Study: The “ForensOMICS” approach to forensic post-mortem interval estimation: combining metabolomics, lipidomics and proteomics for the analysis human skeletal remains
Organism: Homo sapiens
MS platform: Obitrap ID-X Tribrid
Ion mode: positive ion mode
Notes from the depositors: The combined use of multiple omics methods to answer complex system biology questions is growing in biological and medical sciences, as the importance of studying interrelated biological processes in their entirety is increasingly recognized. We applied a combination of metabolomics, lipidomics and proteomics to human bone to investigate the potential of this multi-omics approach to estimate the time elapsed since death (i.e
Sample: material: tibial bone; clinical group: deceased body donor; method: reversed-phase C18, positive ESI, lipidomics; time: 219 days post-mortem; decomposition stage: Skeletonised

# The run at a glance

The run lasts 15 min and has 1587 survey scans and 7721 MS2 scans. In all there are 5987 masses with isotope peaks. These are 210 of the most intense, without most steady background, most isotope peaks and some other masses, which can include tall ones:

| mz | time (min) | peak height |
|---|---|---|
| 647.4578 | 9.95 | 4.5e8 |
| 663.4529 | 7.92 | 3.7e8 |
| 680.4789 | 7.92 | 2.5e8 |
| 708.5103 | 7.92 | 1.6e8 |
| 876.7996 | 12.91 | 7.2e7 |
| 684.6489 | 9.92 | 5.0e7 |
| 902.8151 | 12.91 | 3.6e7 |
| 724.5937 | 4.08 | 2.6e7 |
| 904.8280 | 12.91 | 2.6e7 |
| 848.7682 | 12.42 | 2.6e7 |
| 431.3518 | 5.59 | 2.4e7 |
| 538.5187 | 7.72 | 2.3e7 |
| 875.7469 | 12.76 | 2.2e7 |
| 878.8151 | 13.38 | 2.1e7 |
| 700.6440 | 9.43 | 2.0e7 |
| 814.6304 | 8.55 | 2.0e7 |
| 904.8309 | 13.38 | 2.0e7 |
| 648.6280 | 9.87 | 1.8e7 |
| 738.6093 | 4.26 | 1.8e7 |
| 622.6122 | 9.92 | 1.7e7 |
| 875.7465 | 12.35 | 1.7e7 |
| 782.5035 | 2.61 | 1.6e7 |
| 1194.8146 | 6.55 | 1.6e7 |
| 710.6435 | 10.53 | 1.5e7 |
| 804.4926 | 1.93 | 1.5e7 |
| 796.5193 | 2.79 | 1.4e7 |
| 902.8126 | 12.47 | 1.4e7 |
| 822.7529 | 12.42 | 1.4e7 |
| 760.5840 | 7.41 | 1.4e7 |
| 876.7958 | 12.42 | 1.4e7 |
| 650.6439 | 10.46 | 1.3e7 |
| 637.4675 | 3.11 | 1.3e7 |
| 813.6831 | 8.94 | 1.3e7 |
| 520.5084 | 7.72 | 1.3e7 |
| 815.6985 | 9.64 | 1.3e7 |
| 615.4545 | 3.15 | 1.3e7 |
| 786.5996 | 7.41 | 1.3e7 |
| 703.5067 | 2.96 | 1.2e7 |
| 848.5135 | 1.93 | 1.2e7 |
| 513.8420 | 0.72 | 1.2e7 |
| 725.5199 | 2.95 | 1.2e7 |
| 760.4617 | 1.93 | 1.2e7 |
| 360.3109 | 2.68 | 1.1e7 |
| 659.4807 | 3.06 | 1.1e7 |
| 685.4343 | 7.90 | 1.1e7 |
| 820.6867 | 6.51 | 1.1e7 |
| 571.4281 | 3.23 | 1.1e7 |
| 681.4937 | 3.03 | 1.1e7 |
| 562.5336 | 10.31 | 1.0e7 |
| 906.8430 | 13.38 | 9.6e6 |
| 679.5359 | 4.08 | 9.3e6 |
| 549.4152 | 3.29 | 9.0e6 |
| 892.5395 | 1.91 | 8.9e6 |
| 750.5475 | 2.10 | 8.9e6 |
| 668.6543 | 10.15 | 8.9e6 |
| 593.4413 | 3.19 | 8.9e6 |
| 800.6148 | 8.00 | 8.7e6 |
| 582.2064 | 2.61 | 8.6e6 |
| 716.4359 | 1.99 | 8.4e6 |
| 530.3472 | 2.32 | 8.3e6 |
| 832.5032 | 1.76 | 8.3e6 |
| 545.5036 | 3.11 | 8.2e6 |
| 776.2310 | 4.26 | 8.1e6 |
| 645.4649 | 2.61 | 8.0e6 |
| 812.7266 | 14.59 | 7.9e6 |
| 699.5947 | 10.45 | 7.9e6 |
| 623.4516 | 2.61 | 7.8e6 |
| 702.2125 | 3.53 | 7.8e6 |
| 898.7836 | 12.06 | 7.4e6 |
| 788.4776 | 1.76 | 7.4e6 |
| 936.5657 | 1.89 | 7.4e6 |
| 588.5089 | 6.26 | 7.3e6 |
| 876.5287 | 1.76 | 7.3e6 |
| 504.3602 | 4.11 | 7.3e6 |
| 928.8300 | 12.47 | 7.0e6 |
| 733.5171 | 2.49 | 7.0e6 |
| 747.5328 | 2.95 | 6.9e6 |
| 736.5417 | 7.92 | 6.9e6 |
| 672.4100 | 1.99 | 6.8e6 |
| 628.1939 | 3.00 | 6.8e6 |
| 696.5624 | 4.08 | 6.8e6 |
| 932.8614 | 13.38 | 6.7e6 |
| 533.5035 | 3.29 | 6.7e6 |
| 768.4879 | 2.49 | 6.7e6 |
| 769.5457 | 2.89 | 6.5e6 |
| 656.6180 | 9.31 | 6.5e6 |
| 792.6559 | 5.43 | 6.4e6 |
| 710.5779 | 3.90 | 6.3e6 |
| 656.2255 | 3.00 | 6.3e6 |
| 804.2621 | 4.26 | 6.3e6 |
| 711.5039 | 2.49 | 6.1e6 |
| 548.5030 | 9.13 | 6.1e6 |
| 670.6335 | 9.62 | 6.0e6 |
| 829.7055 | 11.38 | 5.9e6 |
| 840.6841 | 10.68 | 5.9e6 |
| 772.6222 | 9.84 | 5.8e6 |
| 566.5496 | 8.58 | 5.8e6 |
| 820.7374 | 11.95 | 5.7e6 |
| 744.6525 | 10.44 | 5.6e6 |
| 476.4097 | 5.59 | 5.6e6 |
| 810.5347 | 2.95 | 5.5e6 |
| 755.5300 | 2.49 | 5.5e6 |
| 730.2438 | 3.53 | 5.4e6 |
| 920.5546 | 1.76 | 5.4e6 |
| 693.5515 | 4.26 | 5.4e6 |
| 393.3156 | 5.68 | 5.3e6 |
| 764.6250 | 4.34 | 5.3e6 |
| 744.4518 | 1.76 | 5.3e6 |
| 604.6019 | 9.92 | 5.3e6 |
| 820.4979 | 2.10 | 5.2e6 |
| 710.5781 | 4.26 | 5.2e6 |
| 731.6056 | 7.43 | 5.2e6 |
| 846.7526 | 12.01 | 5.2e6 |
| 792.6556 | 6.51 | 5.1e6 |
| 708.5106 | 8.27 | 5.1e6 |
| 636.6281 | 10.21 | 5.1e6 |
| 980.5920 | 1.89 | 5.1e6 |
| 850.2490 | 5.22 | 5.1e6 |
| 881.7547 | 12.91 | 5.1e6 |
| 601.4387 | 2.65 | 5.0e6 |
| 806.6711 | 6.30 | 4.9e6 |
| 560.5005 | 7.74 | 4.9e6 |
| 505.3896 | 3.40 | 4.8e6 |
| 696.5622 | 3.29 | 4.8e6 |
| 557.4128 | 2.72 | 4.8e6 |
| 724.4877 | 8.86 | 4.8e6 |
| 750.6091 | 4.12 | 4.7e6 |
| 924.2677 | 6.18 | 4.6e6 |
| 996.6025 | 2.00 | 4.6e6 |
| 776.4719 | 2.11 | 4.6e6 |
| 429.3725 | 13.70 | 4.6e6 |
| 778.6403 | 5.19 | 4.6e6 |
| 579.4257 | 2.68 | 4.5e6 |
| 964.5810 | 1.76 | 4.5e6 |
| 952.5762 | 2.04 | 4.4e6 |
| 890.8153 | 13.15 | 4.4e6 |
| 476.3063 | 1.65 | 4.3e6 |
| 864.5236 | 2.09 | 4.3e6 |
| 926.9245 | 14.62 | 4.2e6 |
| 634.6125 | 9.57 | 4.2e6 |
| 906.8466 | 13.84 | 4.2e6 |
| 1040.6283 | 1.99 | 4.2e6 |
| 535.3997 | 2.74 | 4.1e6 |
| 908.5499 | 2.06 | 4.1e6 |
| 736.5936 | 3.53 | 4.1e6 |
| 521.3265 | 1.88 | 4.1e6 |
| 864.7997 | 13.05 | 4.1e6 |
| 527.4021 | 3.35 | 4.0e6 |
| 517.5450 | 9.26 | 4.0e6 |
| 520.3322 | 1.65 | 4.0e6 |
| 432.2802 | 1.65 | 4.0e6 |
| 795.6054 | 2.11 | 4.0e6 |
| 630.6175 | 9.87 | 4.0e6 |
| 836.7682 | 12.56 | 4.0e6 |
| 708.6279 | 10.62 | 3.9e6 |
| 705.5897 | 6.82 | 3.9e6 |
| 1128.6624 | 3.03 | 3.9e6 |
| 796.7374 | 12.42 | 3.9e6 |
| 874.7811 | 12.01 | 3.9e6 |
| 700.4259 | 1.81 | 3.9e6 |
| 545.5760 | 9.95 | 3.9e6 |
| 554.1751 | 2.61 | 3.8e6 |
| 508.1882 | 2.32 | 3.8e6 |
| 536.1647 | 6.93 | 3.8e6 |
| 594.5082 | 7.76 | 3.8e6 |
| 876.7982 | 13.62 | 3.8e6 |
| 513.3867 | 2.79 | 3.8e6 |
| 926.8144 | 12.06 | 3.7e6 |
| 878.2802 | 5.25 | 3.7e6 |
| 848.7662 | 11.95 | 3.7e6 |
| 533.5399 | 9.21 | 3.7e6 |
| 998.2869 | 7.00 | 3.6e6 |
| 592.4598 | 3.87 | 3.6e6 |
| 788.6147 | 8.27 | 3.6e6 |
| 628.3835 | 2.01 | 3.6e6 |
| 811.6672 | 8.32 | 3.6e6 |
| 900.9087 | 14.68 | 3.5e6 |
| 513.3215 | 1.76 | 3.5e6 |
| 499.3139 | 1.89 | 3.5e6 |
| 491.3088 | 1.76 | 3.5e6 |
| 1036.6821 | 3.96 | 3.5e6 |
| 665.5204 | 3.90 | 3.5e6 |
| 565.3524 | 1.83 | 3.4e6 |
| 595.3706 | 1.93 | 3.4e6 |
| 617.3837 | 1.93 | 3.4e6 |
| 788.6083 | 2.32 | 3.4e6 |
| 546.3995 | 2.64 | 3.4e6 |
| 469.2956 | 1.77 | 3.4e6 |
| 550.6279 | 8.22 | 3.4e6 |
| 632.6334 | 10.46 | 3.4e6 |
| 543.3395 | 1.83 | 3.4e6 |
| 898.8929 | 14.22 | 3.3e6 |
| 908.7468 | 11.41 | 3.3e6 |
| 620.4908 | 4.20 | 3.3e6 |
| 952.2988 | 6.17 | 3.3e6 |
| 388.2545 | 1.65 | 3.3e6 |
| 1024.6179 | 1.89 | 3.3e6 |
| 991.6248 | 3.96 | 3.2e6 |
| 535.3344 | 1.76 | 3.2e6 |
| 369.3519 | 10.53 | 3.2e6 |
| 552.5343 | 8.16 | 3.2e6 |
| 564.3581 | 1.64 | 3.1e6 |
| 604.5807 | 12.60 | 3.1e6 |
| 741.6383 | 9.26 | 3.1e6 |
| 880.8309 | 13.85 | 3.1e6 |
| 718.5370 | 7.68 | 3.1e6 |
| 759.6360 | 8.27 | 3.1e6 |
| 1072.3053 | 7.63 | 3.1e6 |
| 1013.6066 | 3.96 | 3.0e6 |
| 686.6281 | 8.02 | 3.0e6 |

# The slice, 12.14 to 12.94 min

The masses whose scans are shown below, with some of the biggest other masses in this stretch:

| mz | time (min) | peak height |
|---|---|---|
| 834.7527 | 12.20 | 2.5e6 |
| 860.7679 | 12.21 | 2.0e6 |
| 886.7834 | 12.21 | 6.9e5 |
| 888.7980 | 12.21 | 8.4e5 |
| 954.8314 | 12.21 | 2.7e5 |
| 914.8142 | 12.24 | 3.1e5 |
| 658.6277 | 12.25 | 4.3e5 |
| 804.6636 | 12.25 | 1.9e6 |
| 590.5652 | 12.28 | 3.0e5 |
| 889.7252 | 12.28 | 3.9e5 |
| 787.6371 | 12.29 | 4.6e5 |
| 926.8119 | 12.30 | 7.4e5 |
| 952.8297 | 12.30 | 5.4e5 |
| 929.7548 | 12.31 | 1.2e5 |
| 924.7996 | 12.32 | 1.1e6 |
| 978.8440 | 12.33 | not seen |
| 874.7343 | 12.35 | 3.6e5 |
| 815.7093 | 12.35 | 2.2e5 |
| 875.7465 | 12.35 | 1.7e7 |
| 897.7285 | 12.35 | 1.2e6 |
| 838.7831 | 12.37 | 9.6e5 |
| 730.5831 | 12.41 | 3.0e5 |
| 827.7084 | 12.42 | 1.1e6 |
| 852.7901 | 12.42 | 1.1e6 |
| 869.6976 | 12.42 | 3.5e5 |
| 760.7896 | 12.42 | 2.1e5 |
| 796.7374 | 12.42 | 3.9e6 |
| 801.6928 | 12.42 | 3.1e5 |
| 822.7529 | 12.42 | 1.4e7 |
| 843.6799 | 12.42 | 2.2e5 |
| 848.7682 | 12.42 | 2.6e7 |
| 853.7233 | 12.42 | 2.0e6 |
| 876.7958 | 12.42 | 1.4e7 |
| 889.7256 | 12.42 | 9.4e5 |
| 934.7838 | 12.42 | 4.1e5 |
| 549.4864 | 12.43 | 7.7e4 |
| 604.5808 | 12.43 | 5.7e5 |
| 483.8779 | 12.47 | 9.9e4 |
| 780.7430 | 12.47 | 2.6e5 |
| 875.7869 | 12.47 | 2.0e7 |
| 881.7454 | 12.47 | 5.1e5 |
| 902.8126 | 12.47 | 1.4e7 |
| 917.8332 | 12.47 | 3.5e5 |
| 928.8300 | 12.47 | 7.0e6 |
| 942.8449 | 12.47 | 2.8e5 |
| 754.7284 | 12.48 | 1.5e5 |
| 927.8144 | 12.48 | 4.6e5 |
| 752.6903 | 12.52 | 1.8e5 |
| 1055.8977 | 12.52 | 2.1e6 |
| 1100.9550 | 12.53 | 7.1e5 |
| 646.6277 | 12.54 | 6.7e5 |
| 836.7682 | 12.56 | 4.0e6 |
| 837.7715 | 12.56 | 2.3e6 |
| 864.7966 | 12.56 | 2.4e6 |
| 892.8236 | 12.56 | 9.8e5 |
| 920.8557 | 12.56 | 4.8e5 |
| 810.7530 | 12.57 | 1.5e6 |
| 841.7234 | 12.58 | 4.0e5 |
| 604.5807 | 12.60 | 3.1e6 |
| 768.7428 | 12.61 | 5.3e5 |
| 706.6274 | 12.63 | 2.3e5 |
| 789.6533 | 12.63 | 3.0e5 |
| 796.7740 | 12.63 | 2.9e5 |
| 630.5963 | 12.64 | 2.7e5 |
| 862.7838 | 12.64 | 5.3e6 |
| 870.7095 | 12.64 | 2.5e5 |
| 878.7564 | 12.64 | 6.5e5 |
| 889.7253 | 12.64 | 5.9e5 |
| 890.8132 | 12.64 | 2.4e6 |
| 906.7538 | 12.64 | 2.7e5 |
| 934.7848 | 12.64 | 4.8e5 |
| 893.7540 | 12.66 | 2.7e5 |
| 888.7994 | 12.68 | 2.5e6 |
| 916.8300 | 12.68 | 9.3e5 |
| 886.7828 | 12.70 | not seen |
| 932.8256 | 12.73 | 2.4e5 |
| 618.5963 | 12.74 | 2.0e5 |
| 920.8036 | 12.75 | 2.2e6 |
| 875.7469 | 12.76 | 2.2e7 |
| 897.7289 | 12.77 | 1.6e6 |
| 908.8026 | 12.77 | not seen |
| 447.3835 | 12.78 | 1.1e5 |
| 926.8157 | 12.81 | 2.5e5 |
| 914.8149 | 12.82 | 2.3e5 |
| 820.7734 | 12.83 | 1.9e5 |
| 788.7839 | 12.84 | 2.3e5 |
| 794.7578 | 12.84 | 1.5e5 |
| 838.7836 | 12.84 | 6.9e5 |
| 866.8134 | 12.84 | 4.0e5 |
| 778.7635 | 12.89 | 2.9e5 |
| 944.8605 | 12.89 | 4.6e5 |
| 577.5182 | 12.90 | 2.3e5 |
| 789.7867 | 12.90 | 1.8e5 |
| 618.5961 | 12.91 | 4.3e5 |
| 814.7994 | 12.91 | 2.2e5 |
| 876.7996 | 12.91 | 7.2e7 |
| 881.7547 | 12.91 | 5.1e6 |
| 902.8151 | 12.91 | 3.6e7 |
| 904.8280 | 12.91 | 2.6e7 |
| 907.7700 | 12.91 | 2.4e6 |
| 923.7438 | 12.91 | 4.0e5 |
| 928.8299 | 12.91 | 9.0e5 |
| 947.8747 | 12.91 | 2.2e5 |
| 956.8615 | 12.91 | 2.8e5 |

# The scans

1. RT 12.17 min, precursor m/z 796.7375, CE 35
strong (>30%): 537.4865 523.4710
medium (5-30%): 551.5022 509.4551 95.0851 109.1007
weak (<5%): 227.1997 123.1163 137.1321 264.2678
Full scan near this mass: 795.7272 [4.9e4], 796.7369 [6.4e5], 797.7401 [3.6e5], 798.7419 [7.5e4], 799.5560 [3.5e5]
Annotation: Level 3: TG 46:0 | C49H94O6 | [M+NH4]+.
Peak formulas, by exact mass:
551.5022 C35H67O4+
537.4865 C34H65O4+
523.4710 C33H63O4+
509.4551 C32H61O4+
109.1007 C8H13+
95.0851 C7H11+

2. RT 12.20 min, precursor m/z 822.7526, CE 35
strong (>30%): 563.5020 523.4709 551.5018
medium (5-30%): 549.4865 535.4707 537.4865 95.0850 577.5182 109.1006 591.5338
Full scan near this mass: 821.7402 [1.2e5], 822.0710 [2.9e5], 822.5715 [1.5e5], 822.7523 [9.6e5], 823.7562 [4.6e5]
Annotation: Level 3: TG 48:1 | C51H96O6 | [M+NH4]+.
Peak formulas, by exact mass:
591.5338 C38H71O4+
577.5182 C37H69O4+
563.5020 C36H67O4+
551.5018 C35H67O4+
549.4865 C35H65O4+
537.4865 C34H65O4+
535.4707 C34H63O4+
523.4709 C33H63O4+
109.1006 C8H13+
95.0850 C7H11+

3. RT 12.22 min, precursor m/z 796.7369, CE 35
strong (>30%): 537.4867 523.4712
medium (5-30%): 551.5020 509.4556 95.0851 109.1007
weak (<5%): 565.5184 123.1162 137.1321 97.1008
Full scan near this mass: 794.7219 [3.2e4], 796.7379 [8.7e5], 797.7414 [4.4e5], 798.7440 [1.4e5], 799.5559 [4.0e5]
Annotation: Level 3: TG 46:0 | C49H94O6 | [M+NH4]+.
Peak formulas, by exact mass:
551.5020 C35H67O4+
537.4867 C34H65O4+
523.4712 C33H63O4+
509.4556 C32H61O4+
109.1007 C8H13+
95.0851 C7H11+

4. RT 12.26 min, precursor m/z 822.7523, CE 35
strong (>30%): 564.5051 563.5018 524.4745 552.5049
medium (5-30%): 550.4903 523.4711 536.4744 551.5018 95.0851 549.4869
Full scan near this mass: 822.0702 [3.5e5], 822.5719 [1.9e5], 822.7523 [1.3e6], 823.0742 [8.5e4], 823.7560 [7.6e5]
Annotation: Level 3: TG 48:1 | C51H96O6 | [M+NH4]+.
Peak formulas, by exact mass:
563.5018 C36H67O4+
551.5018 C35H67O4+
549.4869 C35H65O4+
523.4711 C33H63O4+
95.0851 C7H11+

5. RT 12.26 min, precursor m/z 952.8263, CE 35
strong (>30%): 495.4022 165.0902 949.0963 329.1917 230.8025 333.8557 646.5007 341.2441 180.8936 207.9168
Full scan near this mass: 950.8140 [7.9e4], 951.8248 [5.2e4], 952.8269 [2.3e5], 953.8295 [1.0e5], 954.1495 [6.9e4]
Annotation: Ion formula probably C61H110NO6+. A better scan would help confirm this.

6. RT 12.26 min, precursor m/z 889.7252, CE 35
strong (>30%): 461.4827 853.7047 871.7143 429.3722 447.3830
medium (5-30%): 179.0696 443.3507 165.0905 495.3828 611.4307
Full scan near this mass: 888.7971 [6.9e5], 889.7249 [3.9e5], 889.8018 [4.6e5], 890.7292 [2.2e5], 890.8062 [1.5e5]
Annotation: Ion formula probably C56H98NaO6+. Another ion of the same compound would help confirm this. Confidence 0.85. The spectrum may be mixed.
Peak formulas, by exact mass:
871.7143 C56H96NaO5+
495.3828 C33H51O3+
447.3830 C29H51O3+
443.3507 C29H47O3+
429.3722 C29H49O2+
179.0696 C10H11O3+
165.0905 C10H13O2+

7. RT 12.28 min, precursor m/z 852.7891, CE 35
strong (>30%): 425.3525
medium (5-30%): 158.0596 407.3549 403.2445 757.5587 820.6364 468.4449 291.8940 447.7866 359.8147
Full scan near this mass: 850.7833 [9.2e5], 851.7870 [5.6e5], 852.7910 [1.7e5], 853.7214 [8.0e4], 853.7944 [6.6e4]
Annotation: The ion is C53H104NO6+. The selected precursor is its M+2 isotope peak.

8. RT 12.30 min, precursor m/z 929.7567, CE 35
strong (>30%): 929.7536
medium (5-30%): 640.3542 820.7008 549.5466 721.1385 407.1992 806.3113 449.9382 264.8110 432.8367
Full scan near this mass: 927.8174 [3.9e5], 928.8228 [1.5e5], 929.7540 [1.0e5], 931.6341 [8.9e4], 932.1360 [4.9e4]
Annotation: The ion is C59H102NaO6+. A better scan would help confirm this.

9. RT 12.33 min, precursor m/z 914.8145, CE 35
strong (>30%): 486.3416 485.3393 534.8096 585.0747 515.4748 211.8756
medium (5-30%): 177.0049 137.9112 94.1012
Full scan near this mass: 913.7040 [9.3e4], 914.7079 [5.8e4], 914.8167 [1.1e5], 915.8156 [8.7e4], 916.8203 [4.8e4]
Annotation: Ion formula probably C58H108NO6+. Much of the strong signal is not assigned to this ion.

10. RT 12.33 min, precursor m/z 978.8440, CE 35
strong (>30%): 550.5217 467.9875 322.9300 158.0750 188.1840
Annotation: Ion formula probably C63H112NO6+. A better scan would help confirm this. Much of the strong signal is not assigned to this ion.

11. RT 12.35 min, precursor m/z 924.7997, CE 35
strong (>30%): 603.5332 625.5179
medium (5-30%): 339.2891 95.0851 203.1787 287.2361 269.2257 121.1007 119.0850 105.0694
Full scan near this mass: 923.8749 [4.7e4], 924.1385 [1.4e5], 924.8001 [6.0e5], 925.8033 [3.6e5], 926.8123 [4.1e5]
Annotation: Ion formula probably C57H107NNaO6+. Another ion of the same compound would help confirm this. Confidence 0.78.
Peak formulas, by exact mass:
603.5332 C39H71O4+
339.2891 C21H39O3+
287.2361 C20H31O+
269.2257 C20H29+
203.1787 C15H23+
121.1007 C9H13+
119.0850 C9H11+
105.0694 C8H9+
95.0851 C7H11+

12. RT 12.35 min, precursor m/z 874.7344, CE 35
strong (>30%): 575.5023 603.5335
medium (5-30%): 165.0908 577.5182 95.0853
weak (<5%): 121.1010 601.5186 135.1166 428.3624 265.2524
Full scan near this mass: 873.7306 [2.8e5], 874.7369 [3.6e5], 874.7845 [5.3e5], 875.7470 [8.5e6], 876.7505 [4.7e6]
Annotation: Ion formula probably C58H97O5+. The selected precursor is its M+1 isotope peak. Confidence 0.53. The spectrum may be mixed.

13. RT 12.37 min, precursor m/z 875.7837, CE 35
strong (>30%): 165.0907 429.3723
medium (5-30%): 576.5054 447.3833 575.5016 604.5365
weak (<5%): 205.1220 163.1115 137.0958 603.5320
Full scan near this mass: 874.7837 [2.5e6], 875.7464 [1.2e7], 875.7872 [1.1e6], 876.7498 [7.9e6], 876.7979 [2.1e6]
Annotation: Ion formula probably C54H103N2O6+. Another ion of the same compound would help confirm this. Confidence 0.60. The spectrum may be mixed.
Peak formulas, by exact mass:
575.5016 C37H67O4+
447.3833 C29H51O3+
429.3723 C29H49O2+
205.1220 C13H17O2+
165.0907 C10H13O2+

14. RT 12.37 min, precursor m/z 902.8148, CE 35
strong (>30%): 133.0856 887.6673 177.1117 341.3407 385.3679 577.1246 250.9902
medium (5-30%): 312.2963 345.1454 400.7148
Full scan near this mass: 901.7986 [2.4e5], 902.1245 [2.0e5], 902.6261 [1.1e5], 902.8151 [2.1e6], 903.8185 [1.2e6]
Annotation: Ion formula probably C57H108NO6+.

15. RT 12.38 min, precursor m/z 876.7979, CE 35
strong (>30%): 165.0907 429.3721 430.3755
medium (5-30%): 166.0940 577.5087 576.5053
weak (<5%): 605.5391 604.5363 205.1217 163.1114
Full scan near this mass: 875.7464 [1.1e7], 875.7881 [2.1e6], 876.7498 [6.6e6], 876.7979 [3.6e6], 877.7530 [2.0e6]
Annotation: Ion formula probably C55H106NO6+. The spectrum may be mixed.
Peak formulas, by exact mass:
429.3721 C29H49O2+
165.0907 C10H13O2+

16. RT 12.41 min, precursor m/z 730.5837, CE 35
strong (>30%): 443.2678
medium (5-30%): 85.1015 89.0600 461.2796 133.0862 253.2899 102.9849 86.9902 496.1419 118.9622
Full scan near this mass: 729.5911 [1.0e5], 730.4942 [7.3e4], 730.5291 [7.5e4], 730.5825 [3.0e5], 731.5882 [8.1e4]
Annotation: Small ions: 89.0600 C4H9O2+, 85.1015 C6H13+. Possible markers: 89.0600 (polyethylene glycol unit).

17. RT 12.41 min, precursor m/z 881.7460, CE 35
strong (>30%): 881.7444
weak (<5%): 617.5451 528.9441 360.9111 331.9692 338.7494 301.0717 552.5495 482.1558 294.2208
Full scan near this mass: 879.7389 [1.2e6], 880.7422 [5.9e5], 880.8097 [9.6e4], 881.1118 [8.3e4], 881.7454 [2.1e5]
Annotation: Ion formula probably C55H100NaO6+. The selected precursor is its M+2 isotope peak.

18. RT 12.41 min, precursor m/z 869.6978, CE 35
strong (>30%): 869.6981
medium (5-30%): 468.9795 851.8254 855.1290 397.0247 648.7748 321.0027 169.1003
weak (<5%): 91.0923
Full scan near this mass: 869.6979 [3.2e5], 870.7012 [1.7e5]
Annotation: The ion is C53H98KO6+. Another ion of the same compound would help confirm this.

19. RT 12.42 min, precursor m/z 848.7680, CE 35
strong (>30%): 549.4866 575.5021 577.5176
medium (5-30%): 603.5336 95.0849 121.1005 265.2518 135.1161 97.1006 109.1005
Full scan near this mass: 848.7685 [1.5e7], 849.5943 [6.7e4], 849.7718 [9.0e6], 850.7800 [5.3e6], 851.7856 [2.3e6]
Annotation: Comes out with scan 18, and the two masses fit one molecule, C53H98O6, as [M+K]+ there and [M+NH4]+ here. triacylglycerol; TG 50:2; C53H98O6; [M+NH4]+.
Peak formulas, by exact mass:
603.5336 C39H71O4+
577.5176 C37H69O4+
575.5021 C37H67O4+
549.4866 C35H65O4+
265.2518 C18H33O+
135.1161 C10H15+
121.1005 C9H13+
109.1005 C8H13+
97.1006 C7H13+
95.0849 C7H11+

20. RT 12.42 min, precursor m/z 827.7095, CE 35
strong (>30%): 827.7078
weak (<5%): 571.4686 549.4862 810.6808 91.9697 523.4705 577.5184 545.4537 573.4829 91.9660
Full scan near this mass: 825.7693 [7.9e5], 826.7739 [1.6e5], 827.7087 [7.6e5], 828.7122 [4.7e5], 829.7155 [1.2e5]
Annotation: This mass peaks at the same time as that of scan 2, and the two masses fit one molecule, C51H96O6, as [M+NH4]+ there and [M+Na]+ here. The ion is then C51H96NaO6+.
Peak formulas, by exact mass:
827.7078 C51H96NaO6+ (precursor)
577.5184 C37H69O4+
573.4829 C35H66NaO4+
571.4686 C35H64NaO4+
549.4862 C35H65O4+
523.4705 C33H63O4+

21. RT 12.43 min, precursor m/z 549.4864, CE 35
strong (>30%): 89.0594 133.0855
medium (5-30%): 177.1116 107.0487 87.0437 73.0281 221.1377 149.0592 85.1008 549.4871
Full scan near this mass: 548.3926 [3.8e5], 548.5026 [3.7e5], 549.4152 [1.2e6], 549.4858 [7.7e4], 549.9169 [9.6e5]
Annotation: Small ions: 107.0487 C7H7O+, 89.0594 C4H9O2+, 87.0437 C4H7O2+, 85.1008 C6H13+, 73.0281 C3H5O2+. Possible markers: 89.0594 (polyethylene glycol unit). The spectrum may be mixed.

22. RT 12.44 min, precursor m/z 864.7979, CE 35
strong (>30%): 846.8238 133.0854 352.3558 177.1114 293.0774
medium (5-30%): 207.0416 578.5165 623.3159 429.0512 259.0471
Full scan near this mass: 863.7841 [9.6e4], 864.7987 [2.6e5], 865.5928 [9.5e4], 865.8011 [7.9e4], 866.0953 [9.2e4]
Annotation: The ion is C54H106NO6+. A better scan would help confirm this.

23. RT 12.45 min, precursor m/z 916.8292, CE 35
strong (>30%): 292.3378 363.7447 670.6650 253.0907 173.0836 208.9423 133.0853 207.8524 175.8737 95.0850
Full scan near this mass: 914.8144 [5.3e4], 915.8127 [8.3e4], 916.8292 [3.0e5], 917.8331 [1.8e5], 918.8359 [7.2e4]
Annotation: The ion is C58H110NO6+. A better scan would help confirm this. Much of the strong signal is not assigned to this ion.

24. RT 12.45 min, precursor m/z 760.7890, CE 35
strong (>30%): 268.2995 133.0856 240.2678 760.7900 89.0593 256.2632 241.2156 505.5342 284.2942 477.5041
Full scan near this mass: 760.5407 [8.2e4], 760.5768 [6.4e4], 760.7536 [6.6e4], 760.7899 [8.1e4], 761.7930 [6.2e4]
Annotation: Probably Cer 51:0;O2, C51H103NO3, as [M+H-H2O]+. Confidence 0.74. The spectrum may be mixed.
Peak formulas, by exact mass:
760.7900 C51H102NO2+ (precursor)
505.5342 C35H69O+
284.2942 C18H38NO+
268.2995 C18H38N+
256.2632 C16H34NO+
241.2156 C15H29O2+
240.2678 C16H34N+

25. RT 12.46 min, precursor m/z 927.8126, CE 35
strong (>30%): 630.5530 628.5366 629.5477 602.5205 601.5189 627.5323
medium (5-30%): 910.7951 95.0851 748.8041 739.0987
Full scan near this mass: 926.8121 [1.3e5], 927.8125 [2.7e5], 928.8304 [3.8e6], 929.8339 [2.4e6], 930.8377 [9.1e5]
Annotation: Ion formula probably C58H107N2O6+. Another ion of the same compound would help confirm this. Confidence 0.71.
Peak formulas, by exact mass:
629.5477 C41H73O4+
627.5323 C41H71O4+
601.5189 C39H69O4+
95.0851 C7H11+

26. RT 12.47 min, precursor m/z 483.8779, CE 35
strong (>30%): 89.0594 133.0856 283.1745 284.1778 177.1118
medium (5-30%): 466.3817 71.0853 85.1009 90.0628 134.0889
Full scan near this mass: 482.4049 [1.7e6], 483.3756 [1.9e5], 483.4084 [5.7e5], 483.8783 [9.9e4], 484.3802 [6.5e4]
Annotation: Small ions: 89.0594 C4H9O2+, 85.1009 C6H13+, 71.0853 C5H11+. Possible markers: 89.0594 (polyethylene glycol unit). The spectrum may be mixed.

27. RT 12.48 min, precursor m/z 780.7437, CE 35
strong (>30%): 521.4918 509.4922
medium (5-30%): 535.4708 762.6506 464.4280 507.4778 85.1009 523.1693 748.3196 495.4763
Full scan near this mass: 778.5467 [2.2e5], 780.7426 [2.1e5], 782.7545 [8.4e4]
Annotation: C49H98NO5+; most likely C49H94O5 as [M+NH4]+. No structure assigned. Confidence 0.98.
Peak formulas, by exact mass:
521.4918 C34H65O3+
509.4922 C33H65O3+
507.4778 C33H63O3+
495.4763 C32H63O3+
85.1009 C6H13+

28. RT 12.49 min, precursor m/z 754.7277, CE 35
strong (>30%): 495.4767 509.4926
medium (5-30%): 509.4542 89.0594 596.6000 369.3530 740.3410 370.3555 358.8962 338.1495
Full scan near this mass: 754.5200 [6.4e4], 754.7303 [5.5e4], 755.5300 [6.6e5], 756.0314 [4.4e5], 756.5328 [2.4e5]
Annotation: Ion formula probably C47H96NO5+.
Peak formulas, by exact mass:
509.4926 C33H65O3+
495.4767 C32H63O3+

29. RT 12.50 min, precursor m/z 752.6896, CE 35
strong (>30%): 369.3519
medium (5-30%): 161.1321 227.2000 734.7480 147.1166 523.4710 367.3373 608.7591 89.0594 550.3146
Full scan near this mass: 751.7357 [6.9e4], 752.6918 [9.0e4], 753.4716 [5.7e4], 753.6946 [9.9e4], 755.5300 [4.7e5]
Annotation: Formula candidates: C50H90NO3+, score 0.71. The first would be C50H86O3 as [M+NH4]+. If C50H90NO3+: peaks explained: 369.3519 C27H45+, 227.2000 C14H27O2+, 161.1321 C12H17+, 147.1166 C11H15+.

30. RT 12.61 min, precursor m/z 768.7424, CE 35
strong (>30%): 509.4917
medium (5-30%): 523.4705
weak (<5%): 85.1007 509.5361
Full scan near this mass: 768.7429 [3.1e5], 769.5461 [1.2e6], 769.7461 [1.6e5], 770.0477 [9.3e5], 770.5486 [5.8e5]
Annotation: C48H98NO5+; most likely C48H94O5 as [M+NH4]+. No structure assigned. Confidence 0.99. Class: Glycerolipids.
Peak formulas, by exact mass:
509.4917 C33H65O3+
85.1007 C6H13+

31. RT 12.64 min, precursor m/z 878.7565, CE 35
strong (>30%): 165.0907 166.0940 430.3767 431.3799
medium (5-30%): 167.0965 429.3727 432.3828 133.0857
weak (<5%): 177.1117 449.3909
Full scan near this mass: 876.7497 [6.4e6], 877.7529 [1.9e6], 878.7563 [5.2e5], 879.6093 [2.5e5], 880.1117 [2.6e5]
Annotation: The ion is C55H101NNaO5+. Another ion of the same compound would help confirm this. Confidence 0.91.
Peak formulas, by exact mass:
429.3727 C29H49O2+
165.0907 C10H13O2+

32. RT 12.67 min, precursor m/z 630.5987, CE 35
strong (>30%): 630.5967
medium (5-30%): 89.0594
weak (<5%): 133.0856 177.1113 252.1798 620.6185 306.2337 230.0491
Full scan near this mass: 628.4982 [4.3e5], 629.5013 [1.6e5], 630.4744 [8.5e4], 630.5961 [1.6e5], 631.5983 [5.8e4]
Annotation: Small ions: 89.0594 C4H9O2+. Possible markers: 89.0594 (polyethylene glycol unit).

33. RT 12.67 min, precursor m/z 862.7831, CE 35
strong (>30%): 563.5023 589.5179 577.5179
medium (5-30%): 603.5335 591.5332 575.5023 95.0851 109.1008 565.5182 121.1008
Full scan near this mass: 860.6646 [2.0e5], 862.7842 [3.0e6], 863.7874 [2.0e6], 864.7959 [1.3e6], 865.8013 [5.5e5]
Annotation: [M+NH4]+ of TG 51:2, C54H100O6 (rule-based lipid annotation).
Peak formulas, by exact mass:
603.5335 C39H71O4+
591.5332 C38H71O4+
589.5179 C38H69O4+
577.5179 C37H69O4+
575.5023 C37H67O4+
565.5182 C36H69O4+
563.5023 C36H67O4+
121.1008 C9H13+
109.1008 C8H13+
95.0851 C7H11+

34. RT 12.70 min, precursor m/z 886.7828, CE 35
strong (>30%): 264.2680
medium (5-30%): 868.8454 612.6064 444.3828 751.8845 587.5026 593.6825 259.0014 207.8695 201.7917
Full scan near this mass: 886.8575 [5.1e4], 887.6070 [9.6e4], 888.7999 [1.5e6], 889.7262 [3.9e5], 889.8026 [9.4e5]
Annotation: The ion is C56H104NO6+. Confidence 0.94.
Peak formulas, by exact mass:
612.6064 C42H78NO+
587.5026 C38H67O4+
444.3828 C29H50NO2+
264.2680 C18H34N+

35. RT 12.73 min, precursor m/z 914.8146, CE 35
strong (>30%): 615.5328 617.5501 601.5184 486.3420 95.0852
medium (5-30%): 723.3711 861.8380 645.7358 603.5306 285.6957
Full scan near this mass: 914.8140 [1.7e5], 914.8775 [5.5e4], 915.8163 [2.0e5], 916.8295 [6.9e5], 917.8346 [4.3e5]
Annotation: C58H108NO6+; most likely C58H104O6 as [M+NH4]+. No structure assigned. Confidence 0.99.
Peak formulas, by exact mass:
617.5501 C40H73O4+
615.5328 C40H71O4+
603.5306 C39H71O4+
601.5184 C39H69O4+
95.0852 C7H11+

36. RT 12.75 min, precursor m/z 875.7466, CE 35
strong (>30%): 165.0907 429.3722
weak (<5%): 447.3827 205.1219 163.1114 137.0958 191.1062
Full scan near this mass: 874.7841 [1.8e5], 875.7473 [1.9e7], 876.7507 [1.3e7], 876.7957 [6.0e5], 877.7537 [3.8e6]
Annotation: Ion formula probably C56H100NaO5+. Another ion of the same compound would help confirm this. Confidence 0.59.
Peak formulas, by exact mass:
447.3827 C29H51O3+
429.3722 C29H49O2+
165.0907 C10H13O2+

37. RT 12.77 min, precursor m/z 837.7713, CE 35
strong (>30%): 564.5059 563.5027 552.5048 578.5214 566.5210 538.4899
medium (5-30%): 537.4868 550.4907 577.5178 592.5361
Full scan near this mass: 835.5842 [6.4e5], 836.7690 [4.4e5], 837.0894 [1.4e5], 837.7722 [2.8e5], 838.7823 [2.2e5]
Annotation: The ion is C52H102NO6+. The selected precursor is its M+1 isotope peak.

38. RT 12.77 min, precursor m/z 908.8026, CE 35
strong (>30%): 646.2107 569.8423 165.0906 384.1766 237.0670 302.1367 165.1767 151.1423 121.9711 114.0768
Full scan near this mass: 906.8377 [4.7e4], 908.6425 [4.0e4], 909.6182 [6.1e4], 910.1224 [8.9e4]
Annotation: Ion formula probably C59H106NO5+. A better scan would help confirm this.

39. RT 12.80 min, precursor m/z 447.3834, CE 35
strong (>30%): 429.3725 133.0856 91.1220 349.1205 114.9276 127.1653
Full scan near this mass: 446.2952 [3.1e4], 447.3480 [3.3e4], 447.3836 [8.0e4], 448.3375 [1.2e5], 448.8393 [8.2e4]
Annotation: Ion formula probably C29H51O3+.

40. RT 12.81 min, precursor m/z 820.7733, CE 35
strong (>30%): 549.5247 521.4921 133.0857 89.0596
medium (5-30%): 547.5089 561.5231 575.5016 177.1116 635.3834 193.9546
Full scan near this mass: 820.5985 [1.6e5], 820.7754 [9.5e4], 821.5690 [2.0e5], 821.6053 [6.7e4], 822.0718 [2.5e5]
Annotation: Ion formula probably C52H102NO5+. Confidence 0.74. The spectrum may be mixed.
Peak formulas, by exact mass:
561.5231 C37H69O3+
549.5247 C36H69O3+
547.5089 C36H67O3+
521.4921 C34H65O3+

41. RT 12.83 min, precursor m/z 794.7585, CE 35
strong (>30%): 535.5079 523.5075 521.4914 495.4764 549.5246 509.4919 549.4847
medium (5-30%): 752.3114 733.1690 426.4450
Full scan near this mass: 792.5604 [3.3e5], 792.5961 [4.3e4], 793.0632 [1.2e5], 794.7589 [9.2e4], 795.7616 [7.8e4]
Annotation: C50H100NO5+; most likely C50H96O5 as [M+NH4]+. No structure assigned. Confidence 0.93. Class: Glycerolipids.
Peak formulas, by exact mass:
549.5246 C36H69O3+
535.5079 C35H67O3+
523.5075 C34H67O3+
521.4914 C34H65O3+
509.4919 C33H65O3+
495.4764 C32H63O3+

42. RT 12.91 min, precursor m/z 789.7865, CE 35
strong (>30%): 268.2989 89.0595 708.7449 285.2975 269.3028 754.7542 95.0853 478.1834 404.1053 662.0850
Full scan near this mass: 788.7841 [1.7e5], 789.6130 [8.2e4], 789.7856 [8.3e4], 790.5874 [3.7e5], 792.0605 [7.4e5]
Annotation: Ion formula probably C52H102NO3+. The selected precursor is its M+1 isotope peak.

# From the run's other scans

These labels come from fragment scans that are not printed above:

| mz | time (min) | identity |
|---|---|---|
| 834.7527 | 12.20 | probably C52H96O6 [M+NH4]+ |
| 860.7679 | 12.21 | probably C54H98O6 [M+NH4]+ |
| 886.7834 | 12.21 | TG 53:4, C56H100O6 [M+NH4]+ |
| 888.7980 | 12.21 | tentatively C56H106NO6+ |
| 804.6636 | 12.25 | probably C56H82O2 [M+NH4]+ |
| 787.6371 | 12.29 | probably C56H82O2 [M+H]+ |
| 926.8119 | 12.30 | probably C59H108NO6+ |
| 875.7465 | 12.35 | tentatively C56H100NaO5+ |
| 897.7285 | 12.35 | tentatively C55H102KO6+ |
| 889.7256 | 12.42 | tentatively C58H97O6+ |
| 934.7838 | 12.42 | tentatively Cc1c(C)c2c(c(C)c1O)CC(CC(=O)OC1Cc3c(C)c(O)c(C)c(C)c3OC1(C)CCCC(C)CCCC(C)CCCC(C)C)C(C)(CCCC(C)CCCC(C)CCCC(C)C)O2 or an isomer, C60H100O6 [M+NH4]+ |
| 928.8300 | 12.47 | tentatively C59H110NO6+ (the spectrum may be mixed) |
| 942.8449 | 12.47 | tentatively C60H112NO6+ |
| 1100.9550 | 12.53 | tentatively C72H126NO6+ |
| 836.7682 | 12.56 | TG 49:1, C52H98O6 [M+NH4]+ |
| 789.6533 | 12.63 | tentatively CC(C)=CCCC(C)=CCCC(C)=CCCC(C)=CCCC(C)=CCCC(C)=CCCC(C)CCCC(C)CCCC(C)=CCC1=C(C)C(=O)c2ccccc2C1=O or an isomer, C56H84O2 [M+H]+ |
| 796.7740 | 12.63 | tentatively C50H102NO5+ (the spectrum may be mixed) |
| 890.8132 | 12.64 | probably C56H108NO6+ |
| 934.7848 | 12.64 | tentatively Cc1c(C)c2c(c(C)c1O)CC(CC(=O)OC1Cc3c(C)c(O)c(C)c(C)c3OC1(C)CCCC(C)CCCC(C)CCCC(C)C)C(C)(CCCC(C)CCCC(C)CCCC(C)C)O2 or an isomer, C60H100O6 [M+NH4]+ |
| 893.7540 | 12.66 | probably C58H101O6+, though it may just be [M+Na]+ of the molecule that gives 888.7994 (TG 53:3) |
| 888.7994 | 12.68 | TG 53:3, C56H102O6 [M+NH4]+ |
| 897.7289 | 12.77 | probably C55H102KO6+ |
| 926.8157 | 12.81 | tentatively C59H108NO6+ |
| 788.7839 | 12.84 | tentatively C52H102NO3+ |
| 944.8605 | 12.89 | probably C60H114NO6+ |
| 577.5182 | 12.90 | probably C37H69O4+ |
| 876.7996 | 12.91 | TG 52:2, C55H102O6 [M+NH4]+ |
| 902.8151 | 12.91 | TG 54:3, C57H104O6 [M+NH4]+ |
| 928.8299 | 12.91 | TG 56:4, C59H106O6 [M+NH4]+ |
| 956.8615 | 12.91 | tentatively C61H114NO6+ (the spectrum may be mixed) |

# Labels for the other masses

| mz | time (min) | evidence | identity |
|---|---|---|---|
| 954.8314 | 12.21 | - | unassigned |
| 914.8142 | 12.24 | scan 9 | tentatively C58H108NO6+ (the spectrum may be mixed) |
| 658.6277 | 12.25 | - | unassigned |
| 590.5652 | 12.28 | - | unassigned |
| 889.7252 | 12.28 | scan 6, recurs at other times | tentatively C56H98NaO6+ (the spectrum may be mixed) (perhaps background, or a peak's tail) |
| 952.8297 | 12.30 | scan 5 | tentatively C61H110NO6+ |
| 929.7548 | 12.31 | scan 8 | probably C59H102NaO6+ |
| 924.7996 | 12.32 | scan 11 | tentatively C57H107NNaO6+ |
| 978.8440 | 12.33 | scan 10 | tentatively C63H112NO6+ (the spectrum may be mixed) (not in the survey scan, so doubtful) |
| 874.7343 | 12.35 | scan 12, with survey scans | probably an isotope peak of 873.7306 |
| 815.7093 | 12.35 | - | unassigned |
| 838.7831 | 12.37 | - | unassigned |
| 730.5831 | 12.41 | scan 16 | unassigned |
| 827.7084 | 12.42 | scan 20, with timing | probably [M+Na]+ of the molecule that gives 822.7529 (TG 48:1) |
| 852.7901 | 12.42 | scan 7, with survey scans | probably an isotope peak of 848.7682 |
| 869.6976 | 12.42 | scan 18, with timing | probably [M+K]+ of the molecule that gives 848.7682 (TG 50:2) |
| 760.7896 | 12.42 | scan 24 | likely Cer 51:0;O2, C51H103NO3 [M+H-H2O]+ (the spectrum may be mixed) |
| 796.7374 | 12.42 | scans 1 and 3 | TG 46:0, C49H94O6 [M+NH4]+ |
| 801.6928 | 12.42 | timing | probably [M+Na]+ of the molecule that gives 796.7374 (TG 46:0) |
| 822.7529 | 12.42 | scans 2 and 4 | TG 48:1, C51H96O6 [M+NH4]+ |
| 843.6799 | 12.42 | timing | probably [M+K]+ of the molecule that gives 822.7529 (TG 48:1) |
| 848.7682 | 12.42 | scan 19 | TG 50:2, C53H98O6 [M+NH4]+ |
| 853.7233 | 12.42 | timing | probably [M+Na]+ of the molecule that gives 848.7682 (TG 50:2) |
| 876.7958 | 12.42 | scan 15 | tentatively C55H106NO6+ (the spectrum may be mixed) |
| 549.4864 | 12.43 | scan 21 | unassigned |
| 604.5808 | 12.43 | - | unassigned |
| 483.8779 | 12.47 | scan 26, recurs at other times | unassigned (perhaps background, or a peak's tail) |
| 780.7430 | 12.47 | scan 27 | probably C49H94O5 [M+NH4]+ |
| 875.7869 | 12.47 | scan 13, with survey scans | probably an isotope peak of 874.7836, and not the ion that its scan alone suggests |
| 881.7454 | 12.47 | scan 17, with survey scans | probably an isotope peak of 879.7388 |
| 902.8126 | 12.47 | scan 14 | tentatively C57H108NO6+ |
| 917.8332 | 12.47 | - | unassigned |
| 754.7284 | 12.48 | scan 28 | tentatively C47H96NO5+ |
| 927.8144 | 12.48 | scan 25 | tentatively C58H107N2O6+ |
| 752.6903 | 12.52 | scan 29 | unassigned |
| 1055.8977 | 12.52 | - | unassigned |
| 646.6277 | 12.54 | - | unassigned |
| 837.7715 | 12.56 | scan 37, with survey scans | probably an isotope peak of 836.7682 |
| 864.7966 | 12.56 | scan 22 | probably C54H106NO6+ |
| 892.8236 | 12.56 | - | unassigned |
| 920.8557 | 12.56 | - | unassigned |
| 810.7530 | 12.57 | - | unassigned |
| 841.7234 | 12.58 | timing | probably [M+Na]+ of the molecule that gives 836.7682 (TG 49:1) |
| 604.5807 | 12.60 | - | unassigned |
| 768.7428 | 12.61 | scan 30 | probably C48H94O5 [M+NH4]+ |
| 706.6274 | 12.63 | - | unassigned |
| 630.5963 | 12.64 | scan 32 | unassigned |
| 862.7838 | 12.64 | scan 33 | TG 51:2, C54H100O6 [M+NH4]+ |
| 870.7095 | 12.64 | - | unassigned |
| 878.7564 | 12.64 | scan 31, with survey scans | probably an isotope peak of 875.7464, and not the ion that its scan alone suggests |
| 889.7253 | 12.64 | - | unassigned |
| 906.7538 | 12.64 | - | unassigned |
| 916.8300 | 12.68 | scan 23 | probably C58H110NO6+ (the spectrum may be mixed) |
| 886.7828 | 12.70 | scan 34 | C56H104NO6+ (not in the survey scan, so doubtful) |
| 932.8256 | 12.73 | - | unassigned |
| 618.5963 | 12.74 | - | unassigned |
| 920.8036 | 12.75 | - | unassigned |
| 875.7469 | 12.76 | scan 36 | tentatively C56H100NaO5+ |
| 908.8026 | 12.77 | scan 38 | tentatively C59H106NO5+ (not in the survey scan, so doubtful) |
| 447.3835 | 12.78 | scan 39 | tentatively C29H51O3+ |
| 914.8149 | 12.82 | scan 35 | probably C58H104O6 [M+NH4]+ |
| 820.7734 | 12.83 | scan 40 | tentatively C52H102NO5+ (the spectrum may be mixed) |
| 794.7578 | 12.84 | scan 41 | probably C50H96O5 [M+NH4]+ |
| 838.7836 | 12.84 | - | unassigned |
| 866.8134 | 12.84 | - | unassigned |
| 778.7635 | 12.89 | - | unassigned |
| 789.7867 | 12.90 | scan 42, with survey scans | probably an isotope peak of 788.7839 |
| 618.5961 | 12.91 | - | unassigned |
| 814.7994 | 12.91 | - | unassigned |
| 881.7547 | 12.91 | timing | probably [M+Na]+ of the molecule that gives 876.7996 (TG 52:2) |
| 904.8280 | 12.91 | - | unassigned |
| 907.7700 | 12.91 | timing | probably [M+Na]+ of the molecule that gives 902.8151 (TG 54:3) |
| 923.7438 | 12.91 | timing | probably [M+K]+ of the molecule that gives 902.8151 (TG 54:3) |
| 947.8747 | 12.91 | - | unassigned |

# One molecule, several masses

- At 12.42 min, 3 masses probably come from one molecule, TG 50:2 (C53H98O6): 848.7682 [M+NH4]+, 853.7233 [M+Na]+ and 869.6976 [M+K]+.
- At 12.42 min, 3 masses probably come from one molecule, TG 48:1 (C51H96O6): 822.7529 [M+NH4]+, 827.7084 [M+Na]+ and 843.6799 [M+K]+.
- At 12.42 min, 2 masses probably come from one molecule, TG 46:0 (C49H94O6): 796.7374 [M+NH4]+ and 801.6928 [M+Na]+.
- At 12.56 min, 2 masses probably come from one molecule, TG 49:1 (C52H98O6): 836.7682 [M+NH4]+ and 841.7234 [M+Na]+.
- At 12.91 min, 2 masses probably come from one molecule, TG 52:2 (C55H102O6): 876.7996 [M+NH4]+ and 881.7547 [M+Na]+.
- At 12.91 min, 3 masses probably come from one molecule, TG 54:3 (C57H104O6): 902.8151 [M+NH4]+, 907.7700 [M+Na]+ and 923.7438 [M+K]+.